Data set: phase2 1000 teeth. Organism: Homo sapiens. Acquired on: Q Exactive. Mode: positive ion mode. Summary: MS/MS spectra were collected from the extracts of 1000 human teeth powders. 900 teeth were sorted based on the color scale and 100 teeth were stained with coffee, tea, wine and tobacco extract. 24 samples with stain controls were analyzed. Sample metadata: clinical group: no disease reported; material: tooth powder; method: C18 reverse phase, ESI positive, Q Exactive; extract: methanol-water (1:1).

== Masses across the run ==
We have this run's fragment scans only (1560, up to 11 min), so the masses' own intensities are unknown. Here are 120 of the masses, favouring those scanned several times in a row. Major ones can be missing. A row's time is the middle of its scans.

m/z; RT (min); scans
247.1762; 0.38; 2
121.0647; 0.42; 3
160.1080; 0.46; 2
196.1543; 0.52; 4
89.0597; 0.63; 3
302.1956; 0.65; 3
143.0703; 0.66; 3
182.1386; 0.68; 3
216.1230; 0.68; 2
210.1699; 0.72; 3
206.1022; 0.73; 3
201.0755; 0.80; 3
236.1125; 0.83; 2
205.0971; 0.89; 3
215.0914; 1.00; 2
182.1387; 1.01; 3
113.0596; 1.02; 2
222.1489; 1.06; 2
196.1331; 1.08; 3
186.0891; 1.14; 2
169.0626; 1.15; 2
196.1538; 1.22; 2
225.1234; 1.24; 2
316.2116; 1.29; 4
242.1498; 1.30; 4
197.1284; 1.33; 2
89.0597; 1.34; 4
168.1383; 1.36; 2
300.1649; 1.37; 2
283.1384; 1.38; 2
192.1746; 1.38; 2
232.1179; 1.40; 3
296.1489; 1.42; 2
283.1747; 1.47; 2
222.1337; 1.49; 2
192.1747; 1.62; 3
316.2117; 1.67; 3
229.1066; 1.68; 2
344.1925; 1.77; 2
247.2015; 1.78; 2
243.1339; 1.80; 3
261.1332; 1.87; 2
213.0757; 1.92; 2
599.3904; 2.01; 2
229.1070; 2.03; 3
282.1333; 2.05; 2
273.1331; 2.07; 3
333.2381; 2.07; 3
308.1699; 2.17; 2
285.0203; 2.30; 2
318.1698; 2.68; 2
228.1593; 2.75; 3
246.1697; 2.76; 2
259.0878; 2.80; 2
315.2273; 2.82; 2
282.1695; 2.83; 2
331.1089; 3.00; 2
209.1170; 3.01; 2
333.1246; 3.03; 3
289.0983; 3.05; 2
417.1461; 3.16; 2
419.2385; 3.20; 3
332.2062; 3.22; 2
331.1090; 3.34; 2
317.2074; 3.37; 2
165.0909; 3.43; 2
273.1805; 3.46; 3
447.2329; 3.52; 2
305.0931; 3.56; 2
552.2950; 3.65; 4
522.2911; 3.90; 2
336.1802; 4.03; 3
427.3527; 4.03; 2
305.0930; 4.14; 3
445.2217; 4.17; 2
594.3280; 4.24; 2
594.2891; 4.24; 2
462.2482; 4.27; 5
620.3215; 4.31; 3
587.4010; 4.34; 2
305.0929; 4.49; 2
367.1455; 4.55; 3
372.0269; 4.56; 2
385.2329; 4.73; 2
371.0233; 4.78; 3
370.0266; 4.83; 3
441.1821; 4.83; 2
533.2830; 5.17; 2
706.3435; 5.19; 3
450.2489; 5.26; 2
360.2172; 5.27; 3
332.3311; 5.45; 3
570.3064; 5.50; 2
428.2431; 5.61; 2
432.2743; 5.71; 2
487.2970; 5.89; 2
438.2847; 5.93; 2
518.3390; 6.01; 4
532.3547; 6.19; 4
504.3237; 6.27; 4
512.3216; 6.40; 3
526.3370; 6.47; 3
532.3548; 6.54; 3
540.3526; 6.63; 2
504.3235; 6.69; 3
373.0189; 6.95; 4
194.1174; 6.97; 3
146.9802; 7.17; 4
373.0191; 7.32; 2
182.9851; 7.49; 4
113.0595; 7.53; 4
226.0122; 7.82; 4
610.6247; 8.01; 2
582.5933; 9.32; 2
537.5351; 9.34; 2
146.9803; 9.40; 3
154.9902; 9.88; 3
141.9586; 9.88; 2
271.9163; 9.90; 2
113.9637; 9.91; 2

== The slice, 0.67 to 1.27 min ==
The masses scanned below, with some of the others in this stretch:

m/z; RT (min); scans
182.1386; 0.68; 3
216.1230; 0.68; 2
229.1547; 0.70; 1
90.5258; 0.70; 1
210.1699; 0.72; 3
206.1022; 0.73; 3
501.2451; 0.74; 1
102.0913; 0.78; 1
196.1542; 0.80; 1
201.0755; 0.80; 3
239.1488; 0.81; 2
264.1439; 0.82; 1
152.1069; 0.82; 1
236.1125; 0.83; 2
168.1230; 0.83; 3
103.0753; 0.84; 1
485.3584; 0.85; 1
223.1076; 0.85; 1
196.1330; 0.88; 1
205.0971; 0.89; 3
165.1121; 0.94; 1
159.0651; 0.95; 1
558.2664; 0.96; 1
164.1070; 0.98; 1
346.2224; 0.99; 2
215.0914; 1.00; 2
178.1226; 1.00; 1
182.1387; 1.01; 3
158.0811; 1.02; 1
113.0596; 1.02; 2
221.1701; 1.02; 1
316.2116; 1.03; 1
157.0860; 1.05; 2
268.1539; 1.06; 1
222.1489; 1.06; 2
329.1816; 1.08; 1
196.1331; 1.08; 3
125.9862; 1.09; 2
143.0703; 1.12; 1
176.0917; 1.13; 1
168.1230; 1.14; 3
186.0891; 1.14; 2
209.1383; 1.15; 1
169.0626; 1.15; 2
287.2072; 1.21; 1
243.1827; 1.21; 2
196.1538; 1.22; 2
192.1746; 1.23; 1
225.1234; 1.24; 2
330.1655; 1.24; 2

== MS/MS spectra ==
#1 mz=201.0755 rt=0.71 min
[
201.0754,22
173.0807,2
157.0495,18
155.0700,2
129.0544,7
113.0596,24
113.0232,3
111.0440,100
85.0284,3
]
Ion formula C9H13O5+; adduct and structure open.
Peak formulas, by exact mass: m/z 111.0440 C6H7O2+ loss of C3H6O3; m/z 113.0596 C6H9O2+ loss of C3H4O3; m/z 129.0544 C6H9O3+ loss of C3H4O2; m/z 157.0495 C7H9O4+ loss of C2H4O; m/z 201.0754 precursor

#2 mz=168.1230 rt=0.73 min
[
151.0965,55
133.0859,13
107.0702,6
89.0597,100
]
Likely Triethylene glycol, OCCOCCOCCO (C6H14O4, [M+NH4]+). Class: Organooxygen compounds.
Candidates for C6H14O4 [M+NH4]+, with the chance of each: 0.81 Triethylene glycol, OCCOCCOCCO; 0.19 other
Peak formulas, by exact mass: m/z 89.0597 C4H9O2+; m/z 107.0702 C4H11O3+ loss of C2H7NO; m/z 133.0859 C6H13O3+ loss of H2O + NH3; m/z 151.0965 C6H15O4+ loss of NH3

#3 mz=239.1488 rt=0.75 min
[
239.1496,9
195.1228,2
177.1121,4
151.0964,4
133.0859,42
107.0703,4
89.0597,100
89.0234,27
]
Likely pentaethylene glycol, OCCOCCOCCOCCOCCO (C10H22O6, [M+H]+). Class: Organooxygen compounds.
Candidates for C10H22O6 [M+H]+, with the chance of each: 0.89 pentaethylene glycol, OCCOCCOCCOCCOCCO; 0.11 other
Peak formulas, by exact mass: m/z 89.0234 C3H5O3+; m/z 89.0597 C4H9O2+; m/z 133.0859 C6H13O3+; m/z 151.0964 C6H15O4+ loss of C4H8O2; m/z 239.1496 precursor

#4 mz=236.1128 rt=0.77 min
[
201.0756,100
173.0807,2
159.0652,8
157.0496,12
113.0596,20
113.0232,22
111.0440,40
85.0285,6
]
Likely formula C9H14O6 ([M+NH4]+, ion C9H18NO6+).
Candidates for C9H14O6 [M+NH4]+, with the chance of each: 0.21 bis(2-hydroxyethyl) 2-methylidenebutanedioate, C=C(CC(=O)OCCO)C(=O)OCCO; 0.08 3-[2-(2-hydroxyethoxy)ethoxycarbonyl]but-3-enoic acid, C=C(CC(=O)O)C(=O)OCCOCCO; 0.71 other
Peak formulas, by exact mass: m/z 85.0285 C4H5O2+; m/z 111.0440 C6H7O2+; m/z 113.0232 C5H5O3+; m/z 113.0596 C6H9O2+; m/z 157.0496 C7H9O4+; m/z 159.0652 C7H11O4+ loss of C2H7NO2; m/z 201.0756 C9H13O5+ loss of H2O + NH3

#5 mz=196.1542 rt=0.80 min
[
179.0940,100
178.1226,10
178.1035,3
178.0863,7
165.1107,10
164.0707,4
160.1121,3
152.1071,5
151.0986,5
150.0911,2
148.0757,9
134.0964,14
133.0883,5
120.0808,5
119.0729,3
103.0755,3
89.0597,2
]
Best ion formula, uncertain: C8H22NO4+. The call may need more than this one scan. Some main peaks are unassigned, so the spectrum may be mixed.

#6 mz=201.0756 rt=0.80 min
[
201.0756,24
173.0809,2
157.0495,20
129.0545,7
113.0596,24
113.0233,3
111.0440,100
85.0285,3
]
Elutes with scan 4, and the two masses fit one molecule, C9H14O6, as [M+NH4]+ there and [M+H-H2O]+ here. So this ion is probably C9H13O5+.
Peak formulas, by exact mass: m/z 111.0440 C6H7O2+ loss of C3H6O3; m/z 113.0596 C6H9O2+ loss of C3H4O3; m/z 129.0545 C6H9O3+ loss of C3H4O2; m/z 157.0495 C7H9O4+ loss of C2H4O; m/z 201.0756 precursor

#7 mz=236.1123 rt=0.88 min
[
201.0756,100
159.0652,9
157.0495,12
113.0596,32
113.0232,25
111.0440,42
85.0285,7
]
Likely formula C9H14O6 ([M+NH4]+, ion C9H18NO6+).
Candidates for C9H14O6 [M+NH4]+, with the chance of each: 0.21 bis(2-hydroxyethyl) 2-methylidenebutanedioate, C=C(CC(=O)OCCO)C(=O)OCCO; 0.08 3-[2-(2-hydroxyethoxy)ethoxycarbonyl]but-3-enoic acid, C=C(CC(=O)O)C(=O)OCCOCCO; 0.71 other
Peak formulas, by exact mass: m/z 85.0285 C4H5O2+; m/z 111.0440 C6H7O2+; m/z 113.0232 C5H5O3+; m/z 113.0596 C6H9O2+; m/z 157.0495 C7H9O4+; m/z 159.0652 C7H11O4+ loss of C2H7NO2; m/z 201.0756 C9H13O5+ loss of H2O + NH3

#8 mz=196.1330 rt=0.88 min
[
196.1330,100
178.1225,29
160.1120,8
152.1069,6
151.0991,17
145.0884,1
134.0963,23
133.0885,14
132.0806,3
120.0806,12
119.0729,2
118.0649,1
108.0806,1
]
Neutral formula C11H17NO2 ([M+H]+); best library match 2,2'-[(4-Methylphenyl)imino]diethanol, SMILES Cc1ccc(N(CCO)CCO)cc1.
Peak formulas, by exact mass: m/z 108.0806 C7H10N+ loss of C4H8O2; m/z 118.0649 C8H8N+; m/z 120.0806 C8H10N+ loss of C3H8O2; m/z 132.0806 C9H10N+; m/z 134.0963 C9H12N+ loss of C2H6O2; m/z 151.0991 C9H13NO+•; m/z 152.1069 C9H14NO+ loss of C2H4O; m/z 160.1120 C11H14N+ loss of 2 H2O; m/z 178.1225 C11H16NO+ loss of H2O; m/z 196.1330 precursor

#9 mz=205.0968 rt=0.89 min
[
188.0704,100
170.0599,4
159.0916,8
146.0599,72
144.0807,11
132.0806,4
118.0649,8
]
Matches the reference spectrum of Tryptophan. Formula C11H12N2O2, ion [M+H]+, structure NC(Cc1c[nH]c2ccccc12)C(=O)O. Could also be O=C(O)CNCc1c[nH]c2ccccc12.
Peak formulas, by exact mass: m/z 118.0649 C8H8N+ loss of C3H5NO2; m/z 132.0806 C9H10N+ loss of C2H3NO2; m/z 144.0807 C10H10N+ loss of CH3NO2; m/z 146.0599 C9H8NO+ loss of C2H5NO; m/z 159.0916 C10H11N2+ loss of CH2O2; m/z 170.0599 C11H8NO+ loss of H2O + NH3; m/z 188.0704 C11H10NO2+ loss of NH3

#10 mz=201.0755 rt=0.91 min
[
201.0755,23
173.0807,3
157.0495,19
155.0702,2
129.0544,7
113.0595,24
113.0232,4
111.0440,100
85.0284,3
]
Comes out with scan 4, and together they fit one molecule, C9H14O6, as [M+NH4]+ there and [M+H-H2O]+ here. The ion is then C9H13O5+.
Peak formulas, by exact mass: m/z 111.0440 C6H7O2+ loss of C3H6O3; m/z 113.0595 C6H9O2+ loss of C3H4O3; m/z 129.0544 C6H9O3+ loss of C3H4O2; m/z 157.0495 C7H9O4+ loss of C2H4O; m/z 201.0755 precursor

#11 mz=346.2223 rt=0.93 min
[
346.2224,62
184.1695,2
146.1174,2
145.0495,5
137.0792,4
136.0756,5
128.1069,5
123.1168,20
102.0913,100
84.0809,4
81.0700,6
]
Ion formula C17H32NO6+; adduct and structure open.
Peak formulas, by exact mass: m/z 81.0700 C6H9+; m/z 84.0809 C5H10N+; m/z 102.0913 C5H12NO+; m/z 123.1168 C9H15+; m/z 128.1069 C7H14NO+; m/z 136.0756 C8H10NO+; m/z 145.0495 C6H9O4+; m/z 346.2224 precursor

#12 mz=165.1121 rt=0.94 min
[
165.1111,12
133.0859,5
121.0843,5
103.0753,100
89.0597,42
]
Likely Triethylene glycol monomethyl ether, COCCOCCOCCO (C7H16O4, [M+H]+).
Candidates for C7H16O4 [M+H]+, with the chance of each: 0.73 Triethylene glycol monomethyl ether, COCCOCCOCCO; 0.27 other
Peak formulas, by exact mass: m/z 89.0597 C4H9O2+ loss of C3H8O2; m/z 103.0753 C5H11O2+ loss of C2H6O2; m/z 133.0859 C6H13O3+ loss of CH4O; m/z 165.1111 precursor

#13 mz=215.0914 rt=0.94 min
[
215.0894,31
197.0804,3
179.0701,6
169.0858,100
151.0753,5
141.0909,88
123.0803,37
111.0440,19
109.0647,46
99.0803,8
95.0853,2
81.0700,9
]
Likely formula C10H14O5 ([M+H]+, ion C10H15O5+).
Peak formulas, by exact mass: m/z 81.0700 C6H9+; m/z 99.0803 C6H11O+; m/z 109.0647 C7H9O+; m/z 111.0440 C6H7O2+; m/z 123.0803 C8H11O+ loss of C2H4O4; m/z 141.0909 C8H13O2+ loss of C2H2O3; m/z 151.0753 C9H11O2+ loss of CH2O2 + H2O; m/z 169.0858 C9H13O3+ loss of CH2O2; m/z 179.0701 C10H11O3+ loss of 2 H2O; m/z 215.0894 precursor

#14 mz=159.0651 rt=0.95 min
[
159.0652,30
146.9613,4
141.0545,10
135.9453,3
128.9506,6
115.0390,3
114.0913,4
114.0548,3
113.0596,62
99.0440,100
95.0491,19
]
Likely formula C7H10O4 ([M+H]+, ion C7H11O4+).
Peak formulas, by exact mass: m/z 95.0491 C6H7O+ loss of CH2O2 + H2O; m/z 99.0440 C5H7O2+ loss of C2H4O2; m/z 113.0596 C6H9O2+ loss of CH2O2; m/z 141.0545 C7H9O3+ loss of H2O; m/z 159.0652 precursor

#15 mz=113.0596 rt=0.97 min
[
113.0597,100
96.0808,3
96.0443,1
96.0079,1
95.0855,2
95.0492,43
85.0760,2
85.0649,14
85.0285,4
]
Ion formula C6H9O2+; adduct and structure open.
Peak formulas, by exact mass: m/z 85.0285 C4H5O2+ loss of C2H4; m/z 85.0649 C5H9O+ loss of CO; m/z 95.0492 C6H7O+ loss of H2O; m/z 113.0597 precursor

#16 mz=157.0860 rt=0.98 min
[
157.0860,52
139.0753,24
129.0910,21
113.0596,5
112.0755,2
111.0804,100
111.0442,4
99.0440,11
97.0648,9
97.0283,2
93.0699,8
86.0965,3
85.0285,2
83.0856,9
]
Ion formula C8H13O3+; adduct and structure open.
Peak formulas, by exact mass: m/z 83.0856 C6H11+ loss of C2H2O3; m/z 93.0699 C7H9+ loss of CH2O2 + H2O; m/z 97.0648 C6H9O+ loss of C2H4O2; m/z 99.0440 C5H7O2+ loss of C3H6O; m/z 111.0442 C6H7O2+ loss of C2H6O; m/z 111.0804 C7H11O+ loss of CH2O2; m/z 113.0596 C6H9O2+ loss of C2H4O; m/z 129.0910 C7H13O2+ loss of CO; m/z 139.0753 C8H11O2+ loss of H2O; m/z 157.0860 precursor

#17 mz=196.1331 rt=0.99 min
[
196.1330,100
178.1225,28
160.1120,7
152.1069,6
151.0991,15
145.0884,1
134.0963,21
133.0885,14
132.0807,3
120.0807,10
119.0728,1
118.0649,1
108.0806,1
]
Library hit: 2,2'-[(4-Methylphenyl)imino]diethanol; C11H17NO2; [M+H]+; Cc1ccc(N(CCO)CCO)cc1.
Peak formulas, by exact mass: m/z 108.0806 C7H10N+ loss of C4H8O2; m/z 118.0649 C8H8N+; m/z 120.0807 C8H10N+ loss of C3H8O2; m/z 132.0807 C9H10N+; m/z 134.0963 C9H12N+ loss of C2H6O2; m/z 151.0991 C9H13NO+•; m/z 152.1069 C9H14NO+ loss of C2H4O; m/z 160.1120 C11H14N+ loss of 2 H2O; m/z 178.1225 C11H16NO+ loss of H2O; m/z 196.1330 precursor

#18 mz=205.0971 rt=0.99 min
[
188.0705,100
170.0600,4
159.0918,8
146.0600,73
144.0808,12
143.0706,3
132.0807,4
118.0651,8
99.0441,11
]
C11H12N2O2, seen as [M+H]+. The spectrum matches Tryptophan, NC(Cc1c[nH]c2ccccc12)C(=O)O (MSI level 2). The spectrum does not separate it from O=C(O)CNCc1c[nH]c2ccccc12.
Peak formulas, by exact mass: m/z 118.0651 C8H8N+ loss of C3H5NO2; m/z 132.0807 C9H10N+ loss of C2H3NO2; m/z 144.0808 C10H10N+ loss of CH3NO2; m/z 146.0600 C9H8NO+ loss of C2H5NO; m/z 159.0918 C10H11N2+ loss of CH2O2; m/z 170.0600 C11H8NO+ loss of H2O + NH3; m/z 188.0705 C11H10NO2+ loss of NH3

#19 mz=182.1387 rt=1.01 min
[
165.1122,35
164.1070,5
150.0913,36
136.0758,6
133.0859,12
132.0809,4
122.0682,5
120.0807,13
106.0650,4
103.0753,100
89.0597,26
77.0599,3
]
Appears at about the same time as scan 12, and together they fit one molecule, C7H16O4, as [M+H]+ there and [M+NH4]+ here. That would make the ion C7H20NO4+.
Peak formulas, by exact mass: m/z 89.0597 C4H9O2+; m/z 103.0753 C5H11O2+; m/z 133.0859 C6H13O3+; m/z 165.1122 C7H17O4+ loss of NH3

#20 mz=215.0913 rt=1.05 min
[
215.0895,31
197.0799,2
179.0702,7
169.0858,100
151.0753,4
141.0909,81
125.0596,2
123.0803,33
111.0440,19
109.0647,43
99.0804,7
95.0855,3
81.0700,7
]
Likely formula C10H14O5 ([M+H]+, ion C10H15O5+).
Peak formulas, by exact mass: m/z 81.0700 C6H9+; m/z 99.0804 C6H11O+; m/z 109.0647 C7H9O+; m/z 111.0440 C6H7O2+; m/z 123.0803 C8H11O+ loss of C2H4O4; m/z 141.0909 C8H13O2+ loss of C2H2O3; m/z 151.0753 C9H11O2+ loss of CH2O2 + H2O; m/z 169.0858 C9H13O3+ loss of CH2O2; m/z 179.0702 C10H11O3+ loss of 2 H2O; m/z 215.0895 precursor

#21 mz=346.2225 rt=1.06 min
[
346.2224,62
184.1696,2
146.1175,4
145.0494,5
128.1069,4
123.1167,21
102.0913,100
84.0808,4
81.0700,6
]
Ion formula C17H32NO6+; adduct and structure open.
Peak formulas, by exact mass: m/z 81.0700 C6H9+; m/z 84.0808 C5H10N+; m/z 102.0913 C5H12NO+; m/z 123.1167 C9H15+; m/z 145.0494 C6H9O4+; m/z 146.1175 C7H16NO2+; m/z 346.2224 precursor

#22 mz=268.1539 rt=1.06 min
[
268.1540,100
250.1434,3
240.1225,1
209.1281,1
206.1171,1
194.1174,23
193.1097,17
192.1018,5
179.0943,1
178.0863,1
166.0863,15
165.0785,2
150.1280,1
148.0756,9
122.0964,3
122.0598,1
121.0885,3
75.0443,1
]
Ion formula C14H22NO4+; adduct and structure open.
Peak formulas, by exact mass: m/z 75.0443 C3H7O2+; m/z 121.0885 C8H11N+•; m/z 122.0598 C7H8NO+; m/z 122.0964 C8H12N+; m/z 148.0756 C9H10NO+; m/z 150.1280 C10H16N+; m/z 166.0863 C9H12NO2+; m/z 178.0863 C10H12NO2+ loss of C4H10O2; m/z 192.1018 C11H14NO2+ loss of C3H8O2; m/z 193.1097 C11H15NO2+•; m/z 194.1174 C11H16NO2+ loss of C3H6O2; m/z 206.1171 C12H16NO2+ loss of C2H6O2; m/z 240.1225 C12H18NO4+ loss of C2H4; m/z 250.1434 C14H20NO3+ loss of H2O; m/z 268.1540 precursor

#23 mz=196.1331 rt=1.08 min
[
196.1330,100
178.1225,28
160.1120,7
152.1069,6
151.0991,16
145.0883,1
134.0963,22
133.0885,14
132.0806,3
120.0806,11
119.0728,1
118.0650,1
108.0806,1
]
Level 2: 2,2'-[(4-Methylphenyl)imino]diethanol | C11H17NO2 | [M+H]+ | Cc1ccc(N(CCO)CCO)cc1.
Peak formulas, by exact mass: m/z 108.0806 C7H10N+ loss of C4H8O2; m/z 118.0650 C8H8N+; m/z 120.0806 C8H10N+ loss of C3H8O2; m/z 132.0806 C9H10N+; m/z 134.0963 C9H12N+ loss of C2H6O2; m/z 151.0991 C9H13NO+•; m/z 152.1069 C9H14NO+ loss of C2H4O; m/z 160.1120 C11H14N+ loss of 2 H2O; m/z 178.1225 C11H16NO+ loss of H2O; m/z 196.1330 precursor

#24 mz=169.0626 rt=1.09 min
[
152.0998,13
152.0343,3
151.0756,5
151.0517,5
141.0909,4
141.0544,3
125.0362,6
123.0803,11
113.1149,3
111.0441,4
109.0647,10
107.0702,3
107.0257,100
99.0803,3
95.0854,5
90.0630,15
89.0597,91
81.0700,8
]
Best ion formula, uncertain: C10H10NaO+. This ion alone may not settle the call. Some main peaks are unassigned, so the spectrum may be mixed.

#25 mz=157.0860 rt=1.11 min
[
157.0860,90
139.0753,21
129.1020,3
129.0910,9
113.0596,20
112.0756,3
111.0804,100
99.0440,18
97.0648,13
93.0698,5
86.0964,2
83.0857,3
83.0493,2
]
Ion formula C8H13O3+; adduct and structure open.
Peak formulas, by exact mass: m/z 93.0698 C7H9+ loss of CH2O2 + H2O; m/z 97.0648 C6H9O+ loss of C2H4O2; m/z 99.0440 C5H7O2+ loss of C3H6O; m/z 111.0804 C7H11O+ loss of CH2O2; m/z 113.0596 C6H9O2+ loss of C2H4O; m/z 129.0910 C7H13O2+ loss of CO; m/z 139.0753 C8H11O2+ loss of H2O; m/z 157.0860 precursor

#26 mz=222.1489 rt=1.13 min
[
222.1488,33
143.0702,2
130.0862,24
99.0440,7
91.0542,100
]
Ion formula C13H20NO2+; adduct and structure open.
Peak formulas, by exact mass: m/z 91.0542 C7H7+; m/z 99.0440 C5H7O2+; m/z 130.0862 C6H12NO2+ loss of C7H8; m/z 222.1488 precursor

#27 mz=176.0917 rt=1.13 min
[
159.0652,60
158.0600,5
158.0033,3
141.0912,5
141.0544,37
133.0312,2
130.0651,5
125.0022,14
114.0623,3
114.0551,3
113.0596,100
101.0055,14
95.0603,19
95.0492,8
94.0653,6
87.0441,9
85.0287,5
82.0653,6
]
Ion formula C7H14NO4+; adduct and structure open.
Peak formulas, by exact mass: m/z 85.0287 C4H5O2+ loss of C3H9NO2; m/z 87.0441 C4H7O2+ loss of C3H7NO2; m/z 95.0492 C6H7O+; m/z 113.0596 C6H9O2+ loss of CH5NO2; m/z 141.0544 C7H9O3+ loss of H2O + NH3; m/z 159.0652 C7H11O4+ loss of NH3

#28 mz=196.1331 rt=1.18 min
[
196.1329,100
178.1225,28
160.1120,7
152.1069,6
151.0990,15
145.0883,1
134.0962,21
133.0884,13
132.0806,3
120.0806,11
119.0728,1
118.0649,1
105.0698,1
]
Neutral formula C11H17NO2 ([M+H]+); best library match 2,2'-[(4-Methylphenyl)imino]diethanol, SMILES Cc1ccc(N(CCO)CCO)cc1.
Peak formulas, by exact mass: m/z 105.0698 C8H9+ loss of C3H9NO2; m/z 118.0649 C8H8N+; m/z 120.0806 C8H10N+ loss of C3H8O2; m/z 132.0806 C9H10N+; m/z 134.0962 C9H12N+ loss of C2H6O2; m/z 151.0990 C9H13NO+•; m/z 152.1069 C9H14NO+ loss of C2H4O; m/z 160.1120 C11H14N+ loss of 2 H2O; m/z 178.1225 C11H16NO+ loss of H2O; m/z 196.1329 precursor

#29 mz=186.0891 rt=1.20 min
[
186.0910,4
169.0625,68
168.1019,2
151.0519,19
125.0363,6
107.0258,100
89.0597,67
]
Ion formula C10H13NNaO+; adduct and structure open. This ion alone may not settle the call. Some main peaks are unassigned, so the spectrum may be mixed.

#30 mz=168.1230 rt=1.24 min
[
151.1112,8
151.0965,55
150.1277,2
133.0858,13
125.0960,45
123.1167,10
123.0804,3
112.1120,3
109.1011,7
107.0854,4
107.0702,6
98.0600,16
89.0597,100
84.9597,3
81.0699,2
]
Likely formula C6H14O4 ([M+NH4]+, ion C6H18NO4+). Class: Organooxygen compounds.
Candidates for C6H14O4 [M+NH4]+, with the chance of each: 0.40 Triethylene glycol, OCCOCCOCCO; 0.60 other
Peak formulas, by exact mass: m/z 89.0597 C4H9O2+; m/z 107.0702 C4H11O3+ loss of C2H7NO; m/z 133.0858 C6H13O3+ loss of H2O + NH3; m/z 151.0965 C6H15O4+ loss of NH3

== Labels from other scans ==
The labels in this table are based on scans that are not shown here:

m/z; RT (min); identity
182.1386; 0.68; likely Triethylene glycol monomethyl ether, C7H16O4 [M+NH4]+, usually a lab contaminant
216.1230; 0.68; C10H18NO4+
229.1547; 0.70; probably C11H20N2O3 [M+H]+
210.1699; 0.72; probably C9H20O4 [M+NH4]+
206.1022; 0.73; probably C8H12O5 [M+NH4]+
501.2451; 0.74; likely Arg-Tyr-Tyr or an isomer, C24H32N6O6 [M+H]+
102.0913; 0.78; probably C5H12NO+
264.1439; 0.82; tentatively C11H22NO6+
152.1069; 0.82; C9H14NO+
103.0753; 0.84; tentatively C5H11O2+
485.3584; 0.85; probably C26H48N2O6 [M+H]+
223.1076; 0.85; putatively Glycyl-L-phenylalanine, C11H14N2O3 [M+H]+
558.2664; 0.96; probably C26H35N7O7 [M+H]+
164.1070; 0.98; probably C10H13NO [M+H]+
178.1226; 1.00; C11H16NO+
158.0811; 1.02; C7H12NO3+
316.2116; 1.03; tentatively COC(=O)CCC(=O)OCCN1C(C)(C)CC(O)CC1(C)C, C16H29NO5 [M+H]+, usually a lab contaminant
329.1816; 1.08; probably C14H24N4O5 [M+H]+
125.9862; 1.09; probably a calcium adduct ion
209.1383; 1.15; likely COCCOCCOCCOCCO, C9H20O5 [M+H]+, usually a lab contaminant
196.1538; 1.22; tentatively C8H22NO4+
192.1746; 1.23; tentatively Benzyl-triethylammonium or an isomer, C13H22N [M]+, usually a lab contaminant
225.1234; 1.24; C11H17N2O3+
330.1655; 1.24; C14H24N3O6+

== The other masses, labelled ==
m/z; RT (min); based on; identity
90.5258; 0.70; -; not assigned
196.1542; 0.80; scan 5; tentatively C8H22NO4+ (the spectrum may be mixed)
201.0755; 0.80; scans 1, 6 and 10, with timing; probably [M+H-H2O]+ of the molecule that gives 236.1125 (C9H14O6)
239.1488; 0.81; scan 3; likely pentaethylene glycol, C10H22O6 [M+H]+, usually a lab contaminant
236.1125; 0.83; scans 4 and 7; probably C9H14O6 [M+NH4]+
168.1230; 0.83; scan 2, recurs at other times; likely Triethylene glycol, C6H14O4 [M+NH4]+, usually a lab contaminant (perhaps background, or a peak's tail)
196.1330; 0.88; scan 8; putatively 2,2'-[(4-Methylphenyl)imino]diethanol, C11H17NO2 [M+H]+, usually a lab contaminant
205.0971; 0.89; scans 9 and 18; putatively Tryptophan or an isomer, C11H12N2O2 [M+H]+
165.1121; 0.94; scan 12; likely Triethylene glycol monomethyl ether, C7H16O4 [M+H]+, usually a lab contaminant
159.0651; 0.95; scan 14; probably C7H10O4 [M+H]+
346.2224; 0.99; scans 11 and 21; C17H32NO6+
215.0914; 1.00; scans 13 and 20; probably C10H14O5 [M+H]+
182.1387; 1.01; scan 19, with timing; probably [M+NH4]+ of the molecule that gives 165.1121 (likely Triethylene glycol monomethyl ether), usually a lab contaminant
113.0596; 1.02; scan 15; C6H9O2+
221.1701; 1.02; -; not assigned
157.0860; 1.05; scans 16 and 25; C8H13O3+
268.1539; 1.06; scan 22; C14H22NO4+
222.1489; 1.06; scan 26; C13H20NO2+
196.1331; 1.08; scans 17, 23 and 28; putatively 2,2'-[(4-Methylphenyl)imino]diethanol, C11H17NO2 [M+H]+, usually a lab contaminant
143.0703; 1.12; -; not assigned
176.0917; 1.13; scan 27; C7H14NO4+
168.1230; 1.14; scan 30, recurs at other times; probably C6H14O4 [M+NH4]+ (perhaps background, or a peak's tail)
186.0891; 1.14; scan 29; probably C10H13NNaO+ (the spectrum may be mixed)
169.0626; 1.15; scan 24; tentatively C10H10NaO+ (the spectrum may be mixed)
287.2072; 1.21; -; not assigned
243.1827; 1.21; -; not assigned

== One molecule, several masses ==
- At 0.83 min, 2 masses probably come from one molecule, C9H14O6: 236.1125 [M+NH4]+ and 201.0755 [M+H-H2O]+.
- At 0.94 min, 2 masses probably come from one molecule, likely Triethylene glycol monomethyl ether (C7H16O4), usually a lab contaminant: 165.1121 [M+H]+ and 182.1387 [M+NH4]+.